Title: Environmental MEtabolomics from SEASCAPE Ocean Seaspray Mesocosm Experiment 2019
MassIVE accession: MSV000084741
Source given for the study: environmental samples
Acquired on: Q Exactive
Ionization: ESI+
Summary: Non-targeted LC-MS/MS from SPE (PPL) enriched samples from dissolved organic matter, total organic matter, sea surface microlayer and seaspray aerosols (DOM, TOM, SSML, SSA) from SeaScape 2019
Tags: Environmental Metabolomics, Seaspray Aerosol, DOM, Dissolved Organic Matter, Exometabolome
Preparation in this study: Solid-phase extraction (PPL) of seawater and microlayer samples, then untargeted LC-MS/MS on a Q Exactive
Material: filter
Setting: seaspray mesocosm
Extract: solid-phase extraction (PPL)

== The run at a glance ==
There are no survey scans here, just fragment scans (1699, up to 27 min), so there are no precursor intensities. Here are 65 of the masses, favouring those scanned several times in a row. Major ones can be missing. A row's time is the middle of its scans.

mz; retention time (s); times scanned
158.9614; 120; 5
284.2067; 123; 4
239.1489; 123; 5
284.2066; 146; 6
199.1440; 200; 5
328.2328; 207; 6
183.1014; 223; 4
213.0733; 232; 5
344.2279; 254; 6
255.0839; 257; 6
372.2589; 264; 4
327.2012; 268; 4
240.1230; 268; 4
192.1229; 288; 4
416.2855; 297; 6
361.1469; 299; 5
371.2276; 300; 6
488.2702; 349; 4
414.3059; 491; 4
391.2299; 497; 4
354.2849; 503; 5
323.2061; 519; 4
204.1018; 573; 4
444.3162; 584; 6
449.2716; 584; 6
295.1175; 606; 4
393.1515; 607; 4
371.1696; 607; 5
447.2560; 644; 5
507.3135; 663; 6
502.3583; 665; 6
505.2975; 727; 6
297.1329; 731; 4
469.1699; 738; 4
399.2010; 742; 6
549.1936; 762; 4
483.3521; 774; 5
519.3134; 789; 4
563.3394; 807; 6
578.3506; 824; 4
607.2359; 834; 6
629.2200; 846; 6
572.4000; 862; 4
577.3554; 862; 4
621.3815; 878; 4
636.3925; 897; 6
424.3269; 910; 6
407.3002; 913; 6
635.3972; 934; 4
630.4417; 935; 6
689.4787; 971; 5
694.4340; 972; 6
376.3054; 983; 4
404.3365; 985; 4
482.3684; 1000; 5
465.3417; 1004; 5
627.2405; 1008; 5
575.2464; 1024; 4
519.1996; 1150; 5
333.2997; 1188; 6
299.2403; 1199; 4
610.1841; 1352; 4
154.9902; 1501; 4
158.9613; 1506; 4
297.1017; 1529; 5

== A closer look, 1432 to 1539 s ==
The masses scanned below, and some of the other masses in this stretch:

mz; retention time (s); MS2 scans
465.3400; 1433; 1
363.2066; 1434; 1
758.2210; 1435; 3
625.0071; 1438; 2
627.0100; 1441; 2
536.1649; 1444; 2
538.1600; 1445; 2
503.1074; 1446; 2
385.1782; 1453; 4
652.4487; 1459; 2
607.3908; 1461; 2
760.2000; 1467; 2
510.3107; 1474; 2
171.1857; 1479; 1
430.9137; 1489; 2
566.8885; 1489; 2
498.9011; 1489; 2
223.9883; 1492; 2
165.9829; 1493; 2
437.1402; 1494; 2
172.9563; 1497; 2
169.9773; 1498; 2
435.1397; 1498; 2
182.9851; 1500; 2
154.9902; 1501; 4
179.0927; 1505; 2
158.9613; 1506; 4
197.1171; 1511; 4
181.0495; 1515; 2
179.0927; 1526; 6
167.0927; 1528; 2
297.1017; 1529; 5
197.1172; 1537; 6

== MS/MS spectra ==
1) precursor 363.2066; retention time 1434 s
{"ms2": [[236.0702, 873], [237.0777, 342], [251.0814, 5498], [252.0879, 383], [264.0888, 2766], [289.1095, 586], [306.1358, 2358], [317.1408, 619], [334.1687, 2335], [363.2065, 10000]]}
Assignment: The ion is C23H27N2O2+. Likely class: Anthracenes.
Assigned peaks: 236.0702: C15H10NO2+ | 251.0814: C15H11N2O2+ | 264.0888: C16H12N2O2+• | 289.1095: C19H15NO2+• | 306.1358: C19H18N2O2+• | 317.1408: C21H19NO2+• | 363.2065: precursor

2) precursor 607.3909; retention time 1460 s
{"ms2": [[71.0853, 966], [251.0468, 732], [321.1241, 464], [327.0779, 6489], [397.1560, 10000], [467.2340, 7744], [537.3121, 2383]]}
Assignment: Ion C38H56O4P+, likely [M+H]+ of C38H55O4P; structure open. Likely class: Organic phosphoric acids and derivatives.
Assigned peaks: 71.0853: C5H11+ | 251.0468: C12H12O4P+ | 321.1241: C17H22O4P+ | 327.0779: C18H16O4P+ | 397.1560: C23H26O4P+ | 467.2340: C28H36O4P+ | 537.3121: C33H46O4P+ (loss of C5H10)
Candidates for C38H55O4P [M+H]+, with the chance of each: 0.11 CCC(C)(C)c1ccc(OP(=O)(Oc2ccccc2)Oc2ccc(C(C)(C)CC)cc2C(C)(C)CC)c(C(C)(C)CC)c1 (in silico) | 0.05 CCC(C)(C)c1ccc(OP(=O)(Oc2ccc(C(C)(C)CC)cc2)Oc2ccc(C(C)(C)CC)cc2C(C)(C)CC)cc1 (in silico) | 0.84 not listed

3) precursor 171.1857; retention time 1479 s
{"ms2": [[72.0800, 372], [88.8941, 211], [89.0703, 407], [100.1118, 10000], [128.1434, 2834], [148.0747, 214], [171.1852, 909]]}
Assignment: The ion is C10H23N2+.
Assigned peaks: 100.1118: C6H14N+ (loss of C4H9N) | 128.1434: C8H18N+ (loss of C2H5N) | 171.1852: precursor

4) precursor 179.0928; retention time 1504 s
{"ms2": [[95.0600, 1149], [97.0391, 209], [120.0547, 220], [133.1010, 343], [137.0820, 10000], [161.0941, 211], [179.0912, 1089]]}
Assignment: Ion C8H11N4O+, likely [M+H]+ of C8H10N4O; structure open.
Assigned peaks: 95.0600: C5H7N2+ (loss of C3H4N2O) | 137.0820: C6H9N4+ (loss of C2H2O) | 179.0912: precursor

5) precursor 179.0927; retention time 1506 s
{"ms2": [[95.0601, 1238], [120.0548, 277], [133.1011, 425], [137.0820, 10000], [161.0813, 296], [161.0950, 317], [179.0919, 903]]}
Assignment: Ion C8H11N4O+, likely [M+H]+ of C8H10N4O; structure open.
Assigned peaks: 95.0601: C5H7N2+ (loss of C3H4N2O) | 137.0820: C6H9N4+ (loss of C2H2O) | 179.0919: precursor

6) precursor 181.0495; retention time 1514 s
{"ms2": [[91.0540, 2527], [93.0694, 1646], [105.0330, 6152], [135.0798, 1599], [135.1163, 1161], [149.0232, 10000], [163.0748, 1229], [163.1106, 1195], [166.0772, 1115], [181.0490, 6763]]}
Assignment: Ion C9H9O4+, likely [M+H]+ of C9H8O4; structure open.
Assigned peaks: 91.0540: C7H7+ (loss of C2H2O4) | 93.0694: C7H9+ (loss of C2O4) | 105.0330: C7H5O+ (loss of C2H4O3) | 149.0232: C8H5O3+ (loss of CH4O) | 181.0490: precursor
Candidates for C9H8O4 [M+H]+, with the chance of each: 0.13 COC(=O)c1ccc(C(=O)O)cc1 | 0.87 not listed

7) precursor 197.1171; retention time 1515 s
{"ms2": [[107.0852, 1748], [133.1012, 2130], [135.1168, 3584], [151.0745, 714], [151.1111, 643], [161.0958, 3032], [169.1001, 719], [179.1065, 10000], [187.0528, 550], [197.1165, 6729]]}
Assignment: Formula C11H16O3, ion [M+H]+. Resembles Loliolide (CC1(C)CC(O)CC2(C)OC(=O)C=C12) but not peak for peak; possibly an isomer. (Benzofurans).
Assigned peaks: 107.0852: C8H11+ (loss of C3H6O3) | 133.1012: C10H13+ (loss of CH2O2 + H2O) | 135.1168: C10H15+ (loss of CH2O3) | 151.0745: C9H11O2+ (loss of C2H6O) | 151.1111: C10H15O+ (loss of CH2O2) | 161.0958: C11H13O+ (loss of 2 H2O) | 179.1065: C11H15O2+ (loss of H2O) | 197.1165: precursor

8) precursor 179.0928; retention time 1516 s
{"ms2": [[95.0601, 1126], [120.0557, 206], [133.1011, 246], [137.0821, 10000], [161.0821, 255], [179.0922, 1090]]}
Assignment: The ion is C8H11N4O+.
Assigned peaks: 95.0601: C5H7N2+ (loss of C3H4N2O) | 137.0821: C6H9N4+ (loss of C2H2O) | 179.0922: precursor

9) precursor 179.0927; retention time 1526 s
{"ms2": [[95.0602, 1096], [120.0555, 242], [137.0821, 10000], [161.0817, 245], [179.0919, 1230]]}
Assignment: The ion is C8H11N4O+.
Assigned peaks: 95.0602: C5H7N2+ (loss of C3H4N2O) | 137.0821: C6H9N4+ (loss of C2H2O) | 179.0919: precursor

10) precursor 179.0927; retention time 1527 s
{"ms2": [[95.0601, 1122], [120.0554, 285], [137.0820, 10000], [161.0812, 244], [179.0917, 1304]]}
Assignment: The ion is C8H11N4O+.
Assigned peaks: 95.0601: C5H7N2+ (loss of C3H4N2O) | 137.0820: C6H9N4+ (loss of C2H2O) | 179.0917: precursor

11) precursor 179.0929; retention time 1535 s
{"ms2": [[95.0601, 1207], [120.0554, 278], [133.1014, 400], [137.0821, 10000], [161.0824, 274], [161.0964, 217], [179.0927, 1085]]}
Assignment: The ion is C8H11N4O+.
Assigned peaks: 95.0601: C5H7N2+ (loss of C3H4N2O) | 137.0821: C6H9N4+ (loss of C2H2O) | 179.0927: precursor

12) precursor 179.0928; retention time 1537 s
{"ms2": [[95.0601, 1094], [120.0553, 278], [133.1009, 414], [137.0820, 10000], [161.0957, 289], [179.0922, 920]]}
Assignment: The ion is C8H11N4O+.
Assigned peaks: 95.0601: C5H7N2+ (loss of C3H4N2O) | 137.0820: C6H9N4+ (loss of C2H2O) | 179.0922: precursor

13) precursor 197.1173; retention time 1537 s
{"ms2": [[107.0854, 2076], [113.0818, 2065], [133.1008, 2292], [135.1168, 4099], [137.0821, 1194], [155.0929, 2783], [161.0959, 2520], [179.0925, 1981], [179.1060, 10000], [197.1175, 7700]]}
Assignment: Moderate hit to Loliolide, CC1(C)CC(O)CC2(C)OC(=O)C=C12; C11H16O3 as [M+H]+. The formula is firmer than the structure. Class: Benzofurans.
Assigned peaks: 107.0854: C8H11+ (loss of C3H6O3) | 133.1008: C10H13+ (loss of CH2O2 + H2O) | 135.1168: C10H15+ (loss of CH2O3) | 161.0959: C11H13O+ (loss of 2 H2O) | 179.1060: C11H15O2+ (loss of H2O) | 197.1175: precursor

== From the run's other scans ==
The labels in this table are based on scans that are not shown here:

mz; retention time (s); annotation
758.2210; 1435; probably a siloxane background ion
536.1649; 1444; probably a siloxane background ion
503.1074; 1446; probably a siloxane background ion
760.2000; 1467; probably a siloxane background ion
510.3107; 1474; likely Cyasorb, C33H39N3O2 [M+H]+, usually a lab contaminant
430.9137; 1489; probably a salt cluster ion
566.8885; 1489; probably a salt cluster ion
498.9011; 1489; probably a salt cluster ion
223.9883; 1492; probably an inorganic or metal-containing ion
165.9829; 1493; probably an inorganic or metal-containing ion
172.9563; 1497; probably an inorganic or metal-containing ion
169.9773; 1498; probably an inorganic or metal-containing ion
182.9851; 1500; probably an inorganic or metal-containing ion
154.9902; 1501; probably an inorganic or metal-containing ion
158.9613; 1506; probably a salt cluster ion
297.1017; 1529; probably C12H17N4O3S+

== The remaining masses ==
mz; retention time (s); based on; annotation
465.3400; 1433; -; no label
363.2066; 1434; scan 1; C23H27N2O2+
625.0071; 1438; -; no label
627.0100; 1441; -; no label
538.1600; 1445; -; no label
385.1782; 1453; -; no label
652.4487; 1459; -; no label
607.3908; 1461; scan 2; probably C38H55O4P [M+H]+
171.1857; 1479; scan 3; C10H23N2+
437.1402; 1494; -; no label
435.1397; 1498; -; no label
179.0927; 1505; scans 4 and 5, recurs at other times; probably C8H10N4O [M+H]+ (perhaps background, or a peak's tail)
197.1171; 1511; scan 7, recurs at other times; tentatively Loliolide or an isomer, C11H16O3 [M+H]+ (perhaps background, or a peak's tail)
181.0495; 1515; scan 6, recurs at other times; probably C9H8O4 [M+H]+ (perhaps background, or a peak's tail)
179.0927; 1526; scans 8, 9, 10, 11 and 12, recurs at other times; C8H11N4O+ (perhaps background, or a peak's tail)
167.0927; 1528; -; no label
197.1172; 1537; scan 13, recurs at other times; tentatively Loliolide or an isomer, C11H16O3 [M+H]+ (perhaps background, or a peak's tail)